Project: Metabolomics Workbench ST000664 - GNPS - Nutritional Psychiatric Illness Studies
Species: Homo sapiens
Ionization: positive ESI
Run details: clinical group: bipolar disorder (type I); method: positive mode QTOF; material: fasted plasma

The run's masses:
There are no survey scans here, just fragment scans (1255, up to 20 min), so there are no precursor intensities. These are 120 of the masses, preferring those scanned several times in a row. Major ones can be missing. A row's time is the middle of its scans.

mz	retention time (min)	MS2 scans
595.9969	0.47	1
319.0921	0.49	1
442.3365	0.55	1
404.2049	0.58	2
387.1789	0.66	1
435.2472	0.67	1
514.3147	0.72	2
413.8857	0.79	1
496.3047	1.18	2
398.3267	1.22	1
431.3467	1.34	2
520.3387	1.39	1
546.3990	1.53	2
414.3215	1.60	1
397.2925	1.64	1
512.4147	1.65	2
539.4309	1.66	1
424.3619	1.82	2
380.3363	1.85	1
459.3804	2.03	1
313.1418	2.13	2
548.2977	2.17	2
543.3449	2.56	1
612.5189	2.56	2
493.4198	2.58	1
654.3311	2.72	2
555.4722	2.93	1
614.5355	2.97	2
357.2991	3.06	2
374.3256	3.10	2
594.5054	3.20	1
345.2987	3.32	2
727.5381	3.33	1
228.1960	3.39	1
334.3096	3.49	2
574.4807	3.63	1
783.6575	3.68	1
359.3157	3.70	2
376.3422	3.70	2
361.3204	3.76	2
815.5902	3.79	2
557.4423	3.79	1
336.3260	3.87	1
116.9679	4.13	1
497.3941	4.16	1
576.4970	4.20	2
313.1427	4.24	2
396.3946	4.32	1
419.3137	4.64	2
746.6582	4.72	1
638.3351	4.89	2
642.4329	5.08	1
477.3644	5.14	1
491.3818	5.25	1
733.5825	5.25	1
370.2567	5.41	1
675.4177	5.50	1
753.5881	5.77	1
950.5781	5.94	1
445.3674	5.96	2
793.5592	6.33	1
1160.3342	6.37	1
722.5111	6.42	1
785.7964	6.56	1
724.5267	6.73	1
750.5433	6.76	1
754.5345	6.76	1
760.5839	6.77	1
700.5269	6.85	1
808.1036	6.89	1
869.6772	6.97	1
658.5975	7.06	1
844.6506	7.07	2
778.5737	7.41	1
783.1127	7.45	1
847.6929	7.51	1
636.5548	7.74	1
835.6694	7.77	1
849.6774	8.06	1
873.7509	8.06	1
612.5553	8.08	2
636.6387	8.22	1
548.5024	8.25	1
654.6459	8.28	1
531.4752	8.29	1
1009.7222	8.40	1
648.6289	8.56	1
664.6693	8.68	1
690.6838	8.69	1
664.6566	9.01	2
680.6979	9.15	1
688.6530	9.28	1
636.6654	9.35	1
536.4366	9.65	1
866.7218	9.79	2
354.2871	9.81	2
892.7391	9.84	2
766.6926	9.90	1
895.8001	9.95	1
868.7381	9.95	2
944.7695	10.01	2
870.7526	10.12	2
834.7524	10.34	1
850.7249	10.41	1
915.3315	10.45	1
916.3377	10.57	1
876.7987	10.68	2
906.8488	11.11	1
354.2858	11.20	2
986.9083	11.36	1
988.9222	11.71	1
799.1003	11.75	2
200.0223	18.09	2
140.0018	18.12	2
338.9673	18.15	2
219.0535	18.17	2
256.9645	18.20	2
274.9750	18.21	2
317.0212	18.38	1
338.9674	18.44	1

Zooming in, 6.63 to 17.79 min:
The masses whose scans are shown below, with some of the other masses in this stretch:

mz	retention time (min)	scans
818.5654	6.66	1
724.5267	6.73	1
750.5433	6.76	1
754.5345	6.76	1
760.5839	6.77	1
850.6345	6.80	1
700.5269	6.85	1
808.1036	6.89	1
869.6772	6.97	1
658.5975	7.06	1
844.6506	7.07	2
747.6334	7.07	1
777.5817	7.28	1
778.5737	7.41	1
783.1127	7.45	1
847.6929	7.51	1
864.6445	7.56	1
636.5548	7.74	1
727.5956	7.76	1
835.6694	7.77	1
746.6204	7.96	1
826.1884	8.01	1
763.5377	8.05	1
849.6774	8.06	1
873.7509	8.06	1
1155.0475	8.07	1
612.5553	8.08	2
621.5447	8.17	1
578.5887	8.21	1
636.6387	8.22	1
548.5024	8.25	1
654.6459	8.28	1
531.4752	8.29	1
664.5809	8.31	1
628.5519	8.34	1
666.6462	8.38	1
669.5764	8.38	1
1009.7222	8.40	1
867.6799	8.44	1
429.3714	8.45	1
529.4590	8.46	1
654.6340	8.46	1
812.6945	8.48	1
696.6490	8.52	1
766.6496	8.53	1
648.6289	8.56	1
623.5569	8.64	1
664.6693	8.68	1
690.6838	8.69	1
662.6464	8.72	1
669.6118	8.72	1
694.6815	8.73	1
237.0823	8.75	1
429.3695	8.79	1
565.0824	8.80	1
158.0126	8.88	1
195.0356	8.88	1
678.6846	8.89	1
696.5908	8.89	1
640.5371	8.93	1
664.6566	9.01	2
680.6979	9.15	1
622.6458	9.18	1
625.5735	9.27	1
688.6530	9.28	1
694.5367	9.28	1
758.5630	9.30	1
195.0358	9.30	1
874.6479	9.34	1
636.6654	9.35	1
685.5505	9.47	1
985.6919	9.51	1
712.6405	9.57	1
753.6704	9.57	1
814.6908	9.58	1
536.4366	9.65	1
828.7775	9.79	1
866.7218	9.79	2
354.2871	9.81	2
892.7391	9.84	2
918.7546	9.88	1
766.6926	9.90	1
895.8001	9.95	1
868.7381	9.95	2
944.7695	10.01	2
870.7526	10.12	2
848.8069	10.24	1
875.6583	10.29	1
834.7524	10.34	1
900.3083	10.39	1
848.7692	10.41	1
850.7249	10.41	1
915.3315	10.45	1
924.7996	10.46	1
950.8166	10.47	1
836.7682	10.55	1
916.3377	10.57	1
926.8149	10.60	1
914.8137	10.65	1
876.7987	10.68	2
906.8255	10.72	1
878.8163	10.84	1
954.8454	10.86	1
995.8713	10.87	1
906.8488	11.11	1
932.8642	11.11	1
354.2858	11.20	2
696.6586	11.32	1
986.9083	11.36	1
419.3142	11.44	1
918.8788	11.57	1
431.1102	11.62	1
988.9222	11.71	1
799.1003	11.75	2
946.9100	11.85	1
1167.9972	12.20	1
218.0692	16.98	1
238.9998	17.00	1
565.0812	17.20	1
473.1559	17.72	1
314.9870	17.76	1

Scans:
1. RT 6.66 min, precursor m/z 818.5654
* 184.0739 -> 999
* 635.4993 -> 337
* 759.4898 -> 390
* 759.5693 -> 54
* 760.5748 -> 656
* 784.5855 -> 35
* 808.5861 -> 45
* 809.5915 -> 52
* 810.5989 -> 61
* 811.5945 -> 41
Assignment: Level 4: C47H81NO8P+.
Peaks: 184.0739 C5H15NO4P+; 759.5693 C46H80O6P+ loss of CHNO2

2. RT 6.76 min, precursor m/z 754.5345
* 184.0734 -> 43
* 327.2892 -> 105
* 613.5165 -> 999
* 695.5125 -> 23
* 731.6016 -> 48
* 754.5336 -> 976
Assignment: [M+H]+ of PE 37:4, C42H76NO8P (rule-based lipid annotation).
Peaks: 327.2892 C20H39O3+; 754.5336 precursor

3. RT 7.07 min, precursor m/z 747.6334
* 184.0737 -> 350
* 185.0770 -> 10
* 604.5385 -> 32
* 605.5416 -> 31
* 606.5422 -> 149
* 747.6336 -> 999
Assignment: sphingomyelin; SM 37:0;O2; C42H87N2O6P; [M+H]+.
Peaks: 184.0737 C5H15NO4P+; 747.6336 precursor

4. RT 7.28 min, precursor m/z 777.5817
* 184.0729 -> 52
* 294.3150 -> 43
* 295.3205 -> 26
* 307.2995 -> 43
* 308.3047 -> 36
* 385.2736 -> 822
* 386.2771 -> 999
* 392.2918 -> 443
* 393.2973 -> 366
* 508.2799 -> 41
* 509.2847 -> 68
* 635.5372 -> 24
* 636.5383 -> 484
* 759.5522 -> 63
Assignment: Ion formula probably C46H82O7P+. Another ion of the same compound would help confirm this. Estimated probability 0.51.
Peaks: 307.2995 C21H39O+; 392.2918 C24H40O4+•

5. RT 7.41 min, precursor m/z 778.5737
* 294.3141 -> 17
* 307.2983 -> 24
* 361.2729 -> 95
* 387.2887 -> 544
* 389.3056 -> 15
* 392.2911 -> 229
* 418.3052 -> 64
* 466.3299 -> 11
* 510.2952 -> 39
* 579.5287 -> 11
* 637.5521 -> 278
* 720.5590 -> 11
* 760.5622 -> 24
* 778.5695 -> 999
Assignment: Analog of PE O-38:6; mass difference +28.0313, +C2H4. That gives C45H80NO7P ([M+H]+). Probably C2H4 more (chain two carbons longer, or two methyls); the site is not known. The scaffold is a hypothesis.
Peaks: 307.2983 C21H39O+; 361.2729 C23H37O3+; 387.2887 C25H39O3+; 389.3056 C25H41O3+; 392.2911 C20H43NO4P+; 466.3299 C23H49NO6P+; 760.5622 C45H79NO6P+ loss of H2O; 778.5695 precursor

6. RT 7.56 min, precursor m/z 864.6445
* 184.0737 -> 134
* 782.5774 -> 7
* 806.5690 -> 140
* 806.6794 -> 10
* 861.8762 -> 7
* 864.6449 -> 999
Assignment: Lipid: PC 42:5 (C50H90NO8P, [M+H]+).
Peaks: 184.0737 C5H15NO4P+; 806.5690 C46H81NO8P+ loss of C4H10; 864.6449 precursor

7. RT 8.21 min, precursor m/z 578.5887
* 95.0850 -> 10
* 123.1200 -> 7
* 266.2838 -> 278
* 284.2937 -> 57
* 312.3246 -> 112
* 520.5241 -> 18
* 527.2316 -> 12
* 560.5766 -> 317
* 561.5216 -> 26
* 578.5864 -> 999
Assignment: Ion formula C38H76NO2+; adduct and structure open. Estimated probability 1.00.
Peaks: 266.2838 C18H36N+; 284.2937 C18H38NO+; 560.5766 C38H74NO+ loss of H2O; 578.5864 precursor

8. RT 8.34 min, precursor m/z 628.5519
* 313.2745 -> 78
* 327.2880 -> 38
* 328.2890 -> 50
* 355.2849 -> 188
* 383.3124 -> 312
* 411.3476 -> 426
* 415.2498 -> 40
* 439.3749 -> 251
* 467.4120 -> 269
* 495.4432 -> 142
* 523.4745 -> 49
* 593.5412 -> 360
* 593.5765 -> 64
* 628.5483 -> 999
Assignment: Ion formula C37H74NO6+; adduct and structure open. Estimated probability 1.00. Likely class: Glycerolipids.
Peaks: 313.2745 C19H37O3+; 327.2880 C20H39O3+; 355.2849 C21H39O4+; 411.3476 C25H47O4+; 467.4120 C29H55O4+; 495.4432 C31H59O4+; 523.4745 C33H63O4+; 628.5483 precursor

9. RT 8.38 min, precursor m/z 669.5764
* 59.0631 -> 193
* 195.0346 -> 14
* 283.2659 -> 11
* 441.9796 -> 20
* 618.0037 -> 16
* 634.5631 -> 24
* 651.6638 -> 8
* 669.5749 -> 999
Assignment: Ion formula probably C39H77N2O6+. Another ion of the same compound would help confirm this.

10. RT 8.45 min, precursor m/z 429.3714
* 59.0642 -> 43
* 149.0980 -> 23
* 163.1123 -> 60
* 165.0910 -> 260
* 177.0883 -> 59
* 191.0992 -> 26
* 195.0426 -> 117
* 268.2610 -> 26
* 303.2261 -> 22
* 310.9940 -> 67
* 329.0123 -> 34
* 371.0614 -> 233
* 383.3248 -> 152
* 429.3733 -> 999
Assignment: Ion formula C29H49O2+; adduct and structure open. A better scan would help confirm this.

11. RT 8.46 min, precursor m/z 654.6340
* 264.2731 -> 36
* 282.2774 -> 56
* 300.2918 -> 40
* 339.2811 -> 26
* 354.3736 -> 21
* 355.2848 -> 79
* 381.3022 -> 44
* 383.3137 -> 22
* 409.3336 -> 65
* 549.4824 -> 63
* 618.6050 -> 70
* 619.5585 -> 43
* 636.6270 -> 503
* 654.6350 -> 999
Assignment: Losses from the precursor: H2O to 636.6270. Ranked ion formulas (unconfirmed): C41H84NO4+, score 0.79. If right, neutral C41H83NO4, [M+H]+. Under C41H84NO4+: assigned ions: 636.6270 C41H82NO3+, 355.2848 C21H39O4+, 354.3736 C23H48NO+, 300.2918 C18H38NO2+.

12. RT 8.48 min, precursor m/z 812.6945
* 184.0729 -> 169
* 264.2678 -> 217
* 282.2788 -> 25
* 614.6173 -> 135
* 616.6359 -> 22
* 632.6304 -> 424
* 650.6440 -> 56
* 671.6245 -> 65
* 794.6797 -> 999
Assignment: Ion formula C48H94NO8+; adduct and structure open.

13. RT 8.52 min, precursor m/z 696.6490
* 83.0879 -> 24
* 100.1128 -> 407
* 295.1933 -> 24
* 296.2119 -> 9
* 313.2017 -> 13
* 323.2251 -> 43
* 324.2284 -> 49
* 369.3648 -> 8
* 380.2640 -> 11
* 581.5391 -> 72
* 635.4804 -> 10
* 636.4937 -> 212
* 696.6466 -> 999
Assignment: Ion formula probably C43H86NO5+. Estimated probability 0.64.
Peaks: 100.1128 C6H14N+; 324.2284 C19H32O4+•; 696.6466 precursor
Ranked candidates for C43H85NO5 [M+H]+: CC(C)CCC(COC(=O)CCCCCCCC(CCCCCCCC(=O)OCC(CCC(C)C)C(C)C)OCCCCN(C)C)C(C)C, p=0.12; CCCCCCCCCCCCCCCCCC(=O)OCC(COCCN(CC)CC)OC(=O)CCCCCCCCCCCCCCC (in silico), p=0.04; something else, p=0.84

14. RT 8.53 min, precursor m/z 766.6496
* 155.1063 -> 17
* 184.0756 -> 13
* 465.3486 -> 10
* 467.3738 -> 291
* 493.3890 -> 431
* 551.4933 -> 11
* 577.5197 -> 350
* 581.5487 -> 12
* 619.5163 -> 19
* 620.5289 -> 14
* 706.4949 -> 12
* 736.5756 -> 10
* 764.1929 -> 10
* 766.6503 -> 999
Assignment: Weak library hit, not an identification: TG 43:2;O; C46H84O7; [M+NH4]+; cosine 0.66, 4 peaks.

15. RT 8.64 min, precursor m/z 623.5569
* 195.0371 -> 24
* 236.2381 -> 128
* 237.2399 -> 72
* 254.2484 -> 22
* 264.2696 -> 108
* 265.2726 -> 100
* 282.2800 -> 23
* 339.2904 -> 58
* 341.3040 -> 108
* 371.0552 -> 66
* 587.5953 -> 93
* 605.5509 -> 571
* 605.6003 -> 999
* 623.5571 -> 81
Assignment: Ion formula C39H75O5+; adduct and structure open. Some main peaks are unassigned, so the spectrum may be mixed.

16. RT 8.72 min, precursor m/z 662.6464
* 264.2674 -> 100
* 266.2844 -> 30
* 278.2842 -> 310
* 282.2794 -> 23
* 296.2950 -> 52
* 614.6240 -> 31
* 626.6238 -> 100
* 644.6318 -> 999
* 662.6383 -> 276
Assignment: A weak lead: Cer 43:2;O2, C43H83NO3, [M+H]+. Estimated probability 0.59.
Peaks: 278.2842 C19H36N+; 296.2950 C19H38NO+; 626.6238 C43H80NO+ loss of 2 H2O; 644.6318 C43H82NO2+ loss of H2O

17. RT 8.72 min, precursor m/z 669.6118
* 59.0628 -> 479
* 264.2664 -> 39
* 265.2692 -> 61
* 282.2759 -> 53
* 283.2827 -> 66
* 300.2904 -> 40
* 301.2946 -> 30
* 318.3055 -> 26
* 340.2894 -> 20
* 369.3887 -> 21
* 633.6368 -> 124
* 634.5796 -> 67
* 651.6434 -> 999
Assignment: Ion formula probably C40H81N2O5+. Another ion of the same compound would help confirm this.

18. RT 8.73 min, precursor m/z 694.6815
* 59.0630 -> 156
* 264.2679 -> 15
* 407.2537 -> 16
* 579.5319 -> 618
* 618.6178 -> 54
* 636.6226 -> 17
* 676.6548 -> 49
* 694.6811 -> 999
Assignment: Reads as inorganic or metal-containing ion. Estimated probability 0.80.

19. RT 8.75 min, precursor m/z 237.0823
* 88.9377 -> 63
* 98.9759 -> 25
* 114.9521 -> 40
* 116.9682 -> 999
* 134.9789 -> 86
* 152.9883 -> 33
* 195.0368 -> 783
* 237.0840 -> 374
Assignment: Reads as inorganic or metal-containing ion. Estimated probability 0.93.

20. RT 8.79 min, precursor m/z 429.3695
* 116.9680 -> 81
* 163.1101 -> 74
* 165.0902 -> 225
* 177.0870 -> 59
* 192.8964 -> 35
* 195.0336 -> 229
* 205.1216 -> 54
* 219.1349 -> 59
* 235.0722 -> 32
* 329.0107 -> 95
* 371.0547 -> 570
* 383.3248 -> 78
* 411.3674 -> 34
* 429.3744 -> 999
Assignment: Ion formula probably C29H49O2+. A better scan would help confirm this.

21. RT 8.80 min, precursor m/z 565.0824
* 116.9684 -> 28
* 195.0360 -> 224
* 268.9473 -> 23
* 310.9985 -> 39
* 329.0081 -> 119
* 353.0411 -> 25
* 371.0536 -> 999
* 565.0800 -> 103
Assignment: Ranked ion formulas (unconfirmed): C27H22N2O8PS+, score 0.14.

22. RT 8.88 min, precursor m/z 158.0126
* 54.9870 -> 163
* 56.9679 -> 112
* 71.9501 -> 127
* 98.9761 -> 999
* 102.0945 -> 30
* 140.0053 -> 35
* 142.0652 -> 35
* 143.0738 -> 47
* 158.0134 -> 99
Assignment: Reads as inorganic or metal-containing ion. Estimated probability 0.80.

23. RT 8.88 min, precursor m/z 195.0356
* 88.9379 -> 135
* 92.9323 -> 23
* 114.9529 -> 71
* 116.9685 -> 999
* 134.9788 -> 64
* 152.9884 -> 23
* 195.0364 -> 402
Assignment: Reads as inorganic or metal-containing ion. Estimated probability 0.80.

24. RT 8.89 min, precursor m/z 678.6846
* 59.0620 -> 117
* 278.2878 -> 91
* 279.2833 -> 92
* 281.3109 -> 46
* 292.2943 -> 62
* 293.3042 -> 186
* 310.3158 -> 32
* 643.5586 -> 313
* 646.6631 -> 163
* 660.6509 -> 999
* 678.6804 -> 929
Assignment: Reads as inorganic or metal-containing ion. Estimated probability 0.80.

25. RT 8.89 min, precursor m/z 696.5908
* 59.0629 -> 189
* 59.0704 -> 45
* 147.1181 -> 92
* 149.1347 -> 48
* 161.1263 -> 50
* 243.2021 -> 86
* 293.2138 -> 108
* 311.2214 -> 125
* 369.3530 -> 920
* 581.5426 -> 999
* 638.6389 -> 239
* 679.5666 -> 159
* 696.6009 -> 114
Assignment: Ion formula probably C45H78NO4+. Estimated probability 0.73. Likely class: Steroids and steroid derivatives.
Peaks: 147.1181 C11H15+; 311.2214 C18H31O4+; 369.3530 C27H45+; 679.5666 C45H75O4+ loss of NH3; 696.6009 precursor

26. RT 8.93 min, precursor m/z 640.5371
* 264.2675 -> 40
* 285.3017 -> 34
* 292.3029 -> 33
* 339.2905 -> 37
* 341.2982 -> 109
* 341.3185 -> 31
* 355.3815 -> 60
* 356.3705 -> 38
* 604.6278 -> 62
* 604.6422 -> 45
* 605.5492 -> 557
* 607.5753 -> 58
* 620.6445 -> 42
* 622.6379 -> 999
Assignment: Reads as inorganic or metal-containing ion. A better scan would help confirm this. Estimated probability 0.78.

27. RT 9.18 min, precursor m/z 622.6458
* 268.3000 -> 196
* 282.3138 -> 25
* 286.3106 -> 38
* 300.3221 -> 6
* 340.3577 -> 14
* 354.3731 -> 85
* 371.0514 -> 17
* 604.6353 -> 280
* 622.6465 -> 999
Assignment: Likely formula C41H83NO2 ([M+H]+, ion C41H84NO2+). Estimated probability 0.98. Likely class: Fatty Acyls.
Peaks: 268.3000 C18H38N+; 286.3106 C18H40NO+; 340.3577 C22H46NO+; 354.3731 C23H48NO+; 622.6465 precursor
Ranked candidates for C41H83NO2 [M+H]+: CCCCCCCCCCCCCCCCCCCCCCC(=O)NC(C)C(O)CCCCCCCCCCCCCCC (in silico), p=0.19; something else, p=0.81

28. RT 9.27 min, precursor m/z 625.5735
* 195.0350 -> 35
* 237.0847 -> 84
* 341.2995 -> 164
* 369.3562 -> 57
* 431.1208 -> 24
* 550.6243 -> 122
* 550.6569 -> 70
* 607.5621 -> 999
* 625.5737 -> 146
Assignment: Ion formula C39H77O5+; adduct and structure open. A better scan would help confirm this.

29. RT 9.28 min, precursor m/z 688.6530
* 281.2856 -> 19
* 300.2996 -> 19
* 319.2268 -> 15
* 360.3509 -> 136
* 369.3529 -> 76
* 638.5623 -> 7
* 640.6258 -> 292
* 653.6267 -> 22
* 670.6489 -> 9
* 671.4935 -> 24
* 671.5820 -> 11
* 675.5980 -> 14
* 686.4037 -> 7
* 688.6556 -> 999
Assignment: Ion formula probably C43H87NNaO3+. Another ion of the same compound would help confirm this.

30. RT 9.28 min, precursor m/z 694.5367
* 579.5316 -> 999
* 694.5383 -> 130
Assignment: Ion formula probably C37H77NO8P+. A better scan would help confirm this.

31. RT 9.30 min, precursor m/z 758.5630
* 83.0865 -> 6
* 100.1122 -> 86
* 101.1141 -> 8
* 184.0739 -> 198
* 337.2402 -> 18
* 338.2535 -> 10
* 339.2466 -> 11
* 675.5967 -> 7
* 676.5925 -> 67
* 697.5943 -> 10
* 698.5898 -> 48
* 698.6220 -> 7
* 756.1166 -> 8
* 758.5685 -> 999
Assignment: Ion formula probably C42H81NO8P+. A better scan would help confirm this. Estimated probability 0.73.
Peaks: 100.1122 C6H14N+; 184.0739 C5H15NO4P+; 676.5925 C42H78NO5+ loss of H3O3P; 758.5685 precursor

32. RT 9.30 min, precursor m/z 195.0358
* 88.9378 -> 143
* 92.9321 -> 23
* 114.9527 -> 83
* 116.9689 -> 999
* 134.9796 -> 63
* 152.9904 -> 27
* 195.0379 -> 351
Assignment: Reads as inorganic or metal-containing ion. Estimated probability 0.80.

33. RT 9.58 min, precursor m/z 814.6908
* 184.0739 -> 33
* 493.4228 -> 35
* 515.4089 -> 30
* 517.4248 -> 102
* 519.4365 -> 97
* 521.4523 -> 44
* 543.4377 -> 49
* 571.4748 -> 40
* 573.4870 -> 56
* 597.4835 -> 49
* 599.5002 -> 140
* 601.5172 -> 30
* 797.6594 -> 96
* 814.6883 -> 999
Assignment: Ion formula C51H92NO6+; adduct and structure open. A better scan would help confirm this.

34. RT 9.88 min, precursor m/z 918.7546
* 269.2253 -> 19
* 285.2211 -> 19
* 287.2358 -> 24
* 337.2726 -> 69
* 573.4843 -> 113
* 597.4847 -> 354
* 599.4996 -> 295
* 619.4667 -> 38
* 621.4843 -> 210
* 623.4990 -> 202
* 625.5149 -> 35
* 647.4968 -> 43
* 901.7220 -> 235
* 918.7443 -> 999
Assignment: Ion formula C59H100NO6+; adduct and structure open. A better scan would help confirm this.

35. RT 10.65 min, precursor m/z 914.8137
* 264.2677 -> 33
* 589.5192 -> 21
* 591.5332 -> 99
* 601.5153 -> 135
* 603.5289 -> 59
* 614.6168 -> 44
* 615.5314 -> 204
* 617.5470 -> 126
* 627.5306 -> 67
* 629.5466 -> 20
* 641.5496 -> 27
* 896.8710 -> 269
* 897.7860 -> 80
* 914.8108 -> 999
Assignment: Formula only (level 4): ion C58H108NO6+; adduct uncertain.
Peaks: 264.2677 C18H34N+; 589.5192 C38H69O4+; 591.5332 C38H71O4+; 641.5496 C42H73O4+; 914.8108 precursor

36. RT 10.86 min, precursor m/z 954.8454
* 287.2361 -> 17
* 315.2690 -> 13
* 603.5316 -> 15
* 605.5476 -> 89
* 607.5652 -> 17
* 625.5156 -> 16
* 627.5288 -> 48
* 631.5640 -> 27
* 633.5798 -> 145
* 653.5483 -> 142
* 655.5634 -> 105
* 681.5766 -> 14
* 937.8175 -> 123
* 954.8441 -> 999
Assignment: Ion formula C61H112NO6+; adduct and structure open. Estimated probability 1.00. Likely class: Glycerolipids.
Peaks: 287.2361 C20H31O+; 315.2690 C22H35O+; 607.5652 C39H75O4+; 631.5640 C41H75O4+; 633.5798 C41H77O4+; 653.5483 C43H73O4+; 655.5634 C43H75O4+; 954.8441 precursor

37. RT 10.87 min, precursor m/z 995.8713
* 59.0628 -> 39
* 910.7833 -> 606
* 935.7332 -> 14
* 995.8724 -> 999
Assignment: Ion formula C63H115N2O6+; adduct and structure open. Another ion of the same compound would help confirm this. Estimated probability 0.96.
Peaks: 910.7833 C58H104NO6+ loss of C5H11N; 995.8724 precursor

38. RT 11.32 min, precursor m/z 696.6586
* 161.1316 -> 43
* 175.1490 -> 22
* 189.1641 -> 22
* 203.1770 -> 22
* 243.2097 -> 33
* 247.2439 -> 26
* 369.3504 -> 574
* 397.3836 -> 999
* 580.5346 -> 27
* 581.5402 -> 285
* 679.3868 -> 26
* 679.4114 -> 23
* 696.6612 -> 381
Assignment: SE 29:1/18:1, CCCCCCCCC=CCCCCCCCC(=O)OC1CCC2(C)C(=CCC3C2CCC2(C)C(C(C)CCC(CC)C(C)C)CCC32)C1 or a close isomer (C47H82O2, [M+NH4]+). Estimated probability 0.97. Likely class: Steroids and steroid derivatives.
Peaks: 369.3504 C27H45+; 397.3836 C29H49+; 696.6612 precursor
Ranked candidates for C47H82O2 [M+NH4]+: SE 29:1/18:1, CCCCCCCCC=CCCCCCCCC(=O)OC1CCC2(C)C(=CCC3C2CCC2(C)C(C(C)CCC(CC)C(C)C)CCC32)C1, p=0.29; something else, p=0.71

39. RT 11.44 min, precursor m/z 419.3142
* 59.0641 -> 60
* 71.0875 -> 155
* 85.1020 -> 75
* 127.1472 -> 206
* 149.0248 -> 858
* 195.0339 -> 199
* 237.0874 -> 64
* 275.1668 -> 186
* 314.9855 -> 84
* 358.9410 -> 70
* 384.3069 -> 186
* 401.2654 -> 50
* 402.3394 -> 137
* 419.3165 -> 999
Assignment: Likely formula C26H42O4 ([M+H]+, ion C26H43O4+). Estimated probability 0.90. Likely class: Benzene and substituted derivatives.
Peaks: 85.1020 C6H13+; 149.0248 C8H5O3+; 275.1668 C17H23O3+; 419.3165 precursor
Ranked candidates for C26H42O4 [M+H]+: Diisononyl phthalate, CC(C)CCCCCCOC(=O)c1ccccc1C(=O)OCCCCCCC(C)C, p=0.28; 2-(15-methylheptadecoxycarbonyl)benzoic acid, CCC(C)CCCCCCCCCCCCCCOC(=O)c1ccccc1C(=O)O, p=0.09; bis(4,6-dimethylheptyl) benzene-1,2-dicarboxylate, CC(C)CC(C)CCCOC(=O)c1ccccc1C(=O)OCCCC(C)CC(C)C, p=0.06; bis(4,5-dimethylheptyl) benzene-1,2-dicarboxylate, CCC(C)C(C)CCCOC(=O)c1ccccc1C(=O)OCCCC(C)C(C)CC, p=0.06; Octyl decyl phthalate, CCCCCCCCCCOC(=O)c1ccccc1C(=O)OCCCCCCCC, p=0.05; something else, p=0.46

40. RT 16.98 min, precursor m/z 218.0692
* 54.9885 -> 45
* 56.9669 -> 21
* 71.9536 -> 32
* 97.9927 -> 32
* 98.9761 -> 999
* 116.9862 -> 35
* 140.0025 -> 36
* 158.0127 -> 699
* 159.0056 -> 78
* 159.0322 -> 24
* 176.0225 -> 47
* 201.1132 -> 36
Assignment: Probably not a sample metabolite as such: calcium adduct ion, CaC7H16NO4+. Estimated probability 0.62.

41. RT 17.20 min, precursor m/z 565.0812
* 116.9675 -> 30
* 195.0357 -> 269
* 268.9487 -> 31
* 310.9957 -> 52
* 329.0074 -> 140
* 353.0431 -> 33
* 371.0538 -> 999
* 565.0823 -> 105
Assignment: Ranked ion formulas (unconfirmed): C27H22N2O8PS+, score 0.12.

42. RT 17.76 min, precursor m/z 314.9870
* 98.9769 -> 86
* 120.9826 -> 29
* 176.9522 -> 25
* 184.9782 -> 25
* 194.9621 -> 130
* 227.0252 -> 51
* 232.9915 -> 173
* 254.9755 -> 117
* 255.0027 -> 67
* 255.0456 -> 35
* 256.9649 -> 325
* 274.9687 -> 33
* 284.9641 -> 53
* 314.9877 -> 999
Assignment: Reads as inorganic or metal-containing ion. Estimated probability 0.80.

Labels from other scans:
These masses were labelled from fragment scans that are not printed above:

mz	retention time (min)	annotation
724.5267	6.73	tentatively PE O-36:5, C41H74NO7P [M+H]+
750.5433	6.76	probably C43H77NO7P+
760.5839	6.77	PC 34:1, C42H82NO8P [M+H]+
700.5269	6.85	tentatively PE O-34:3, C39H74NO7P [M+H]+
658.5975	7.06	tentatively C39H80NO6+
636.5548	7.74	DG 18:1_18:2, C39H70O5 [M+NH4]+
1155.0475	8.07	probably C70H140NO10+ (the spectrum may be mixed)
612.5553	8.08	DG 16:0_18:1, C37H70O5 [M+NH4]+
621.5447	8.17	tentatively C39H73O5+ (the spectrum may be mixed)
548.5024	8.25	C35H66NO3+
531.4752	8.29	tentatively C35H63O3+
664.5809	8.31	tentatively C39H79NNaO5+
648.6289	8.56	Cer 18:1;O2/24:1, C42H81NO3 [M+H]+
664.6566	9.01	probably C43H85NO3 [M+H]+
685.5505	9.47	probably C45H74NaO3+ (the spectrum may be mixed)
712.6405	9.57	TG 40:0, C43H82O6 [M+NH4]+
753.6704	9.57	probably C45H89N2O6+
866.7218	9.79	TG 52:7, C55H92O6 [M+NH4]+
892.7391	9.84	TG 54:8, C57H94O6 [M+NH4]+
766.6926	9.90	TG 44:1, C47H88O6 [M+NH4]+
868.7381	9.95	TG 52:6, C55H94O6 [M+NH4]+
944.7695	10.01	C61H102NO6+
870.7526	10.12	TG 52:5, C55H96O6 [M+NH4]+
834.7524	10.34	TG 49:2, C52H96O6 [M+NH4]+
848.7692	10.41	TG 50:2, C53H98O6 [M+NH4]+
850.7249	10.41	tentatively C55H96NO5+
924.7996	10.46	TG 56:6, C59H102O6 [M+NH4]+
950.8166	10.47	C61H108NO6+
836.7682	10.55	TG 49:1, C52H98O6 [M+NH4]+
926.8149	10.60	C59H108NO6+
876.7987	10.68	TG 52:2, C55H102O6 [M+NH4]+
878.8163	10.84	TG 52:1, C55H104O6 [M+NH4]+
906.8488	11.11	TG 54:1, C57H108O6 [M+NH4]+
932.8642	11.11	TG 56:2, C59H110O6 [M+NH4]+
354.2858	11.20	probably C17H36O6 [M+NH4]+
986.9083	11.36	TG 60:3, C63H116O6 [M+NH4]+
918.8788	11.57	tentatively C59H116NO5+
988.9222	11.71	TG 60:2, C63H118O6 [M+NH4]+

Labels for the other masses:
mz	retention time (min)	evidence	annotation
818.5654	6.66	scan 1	C47H81NO8P+
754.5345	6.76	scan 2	PE 37:4, C42H76NO8P [M+H]+
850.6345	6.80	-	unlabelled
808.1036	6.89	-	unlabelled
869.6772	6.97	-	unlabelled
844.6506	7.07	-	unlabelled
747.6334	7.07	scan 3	SM 37:0;O2, C42H87N2O6P [M+H]+
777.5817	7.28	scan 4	tentatively C46H82O7P+
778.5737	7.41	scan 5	probably C45H80NO7P [M+H]+
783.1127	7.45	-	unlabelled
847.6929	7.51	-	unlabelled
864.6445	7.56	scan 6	PC 42:5, C50H90NO8P [M+H]+
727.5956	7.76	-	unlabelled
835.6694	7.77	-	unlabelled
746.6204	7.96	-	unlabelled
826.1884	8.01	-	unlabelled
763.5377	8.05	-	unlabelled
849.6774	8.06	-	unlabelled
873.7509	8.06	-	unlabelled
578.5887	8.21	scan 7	C38H76NO2+
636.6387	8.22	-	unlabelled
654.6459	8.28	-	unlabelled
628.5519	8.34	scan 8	C37H74NO6+
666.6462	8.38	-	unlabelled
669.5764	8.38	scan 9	tentatively C39H77N2O6+
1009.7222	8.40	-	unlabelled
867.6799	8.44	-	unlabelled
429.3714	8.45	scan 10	probably C29H49O2+
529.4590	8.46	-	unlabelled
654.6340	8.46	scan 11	unlabelled
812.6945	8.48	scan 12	probably C48H94NO8+
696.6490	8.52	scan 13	tentatively C43H86NO5+
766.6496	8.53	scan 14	unlabelled
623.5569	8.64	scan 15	probably C39H75O5+ (the spectrum may be mixed)
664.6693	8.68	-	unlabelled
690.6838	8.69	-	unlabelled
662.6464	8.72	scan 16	tentatively Cer 43:2;O2, C43H83NO3 [M+H]+
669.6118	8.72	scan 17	tentatively C40H81N2O5+
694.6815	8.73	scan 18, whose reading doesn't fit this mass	unlabelled
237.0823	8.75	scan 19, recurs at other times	probably an inorganic or metal-containing ion (perhaps background, or a peak's tail)
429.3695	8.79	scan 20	tentatively C29H49O2+
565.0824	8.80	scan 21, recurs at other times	unlabelled (perhaps background, or a peak's tail)
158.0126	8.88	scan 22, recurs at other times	probably an inorganic or metal-containing ion (perhaps background, or a peak's tail)
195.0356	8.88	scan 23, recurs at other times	probably an inorganic or metal-containing ion (perhaps background, or a peak's tail)
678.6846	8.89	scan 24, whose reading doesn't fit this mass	unlabelled
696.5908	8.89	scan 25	tentatively C45H78NO4+
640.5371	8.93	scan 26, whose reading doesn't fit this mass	unlabelled
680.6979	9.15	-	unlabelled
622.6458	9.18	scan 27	probably C41H83NO2 [M+H]+
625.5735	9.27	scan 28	probably C39H77O5+
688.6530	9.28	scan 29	tentatively C43H87NNaO3+
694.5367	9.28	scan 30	tentatively C37H77NO8P+
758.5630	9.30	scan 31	tentatively C42H81NO8P+
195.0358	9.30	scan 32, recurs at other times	probably an inorganic or metal-containing ion (perhaps background, or a peak's tail)
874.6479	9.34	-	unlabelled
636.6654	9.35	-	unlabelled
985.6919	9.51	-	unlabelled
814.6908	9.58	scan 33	probably C51H92NO6+
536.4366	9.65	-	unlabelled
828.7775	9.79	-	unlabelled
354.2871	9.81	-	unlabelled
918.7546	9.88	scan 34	probably C59H100NO6+
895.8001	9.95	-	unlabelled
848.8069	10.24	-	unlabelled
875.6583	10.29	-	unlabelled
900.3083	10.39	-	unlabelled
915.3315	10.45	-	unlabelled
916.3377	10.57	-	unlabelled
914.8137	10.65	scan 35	C58H108NO6+
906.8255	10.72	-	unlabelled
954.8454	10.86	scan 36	C61H112NO6+
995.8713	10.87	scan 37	probably C63H115N2O6+
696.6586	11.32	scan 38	SE 29:1/18:1 or an isomer, C47H82O2 [M+NH4]+
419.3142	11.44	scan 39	probably C26H42O4 [M+H]+
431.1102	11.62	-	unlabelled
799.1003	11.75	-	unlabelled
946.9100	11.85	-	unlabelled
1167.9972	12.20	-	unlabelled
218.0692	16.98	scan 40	probably a calcium adduct ion
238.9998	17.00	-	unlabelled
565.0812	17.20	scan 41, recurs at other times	unlabelled (perhaps background, or a peak's tail)
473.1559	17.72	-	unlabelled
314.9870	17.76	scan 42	probably an inorganic or metal-containing ion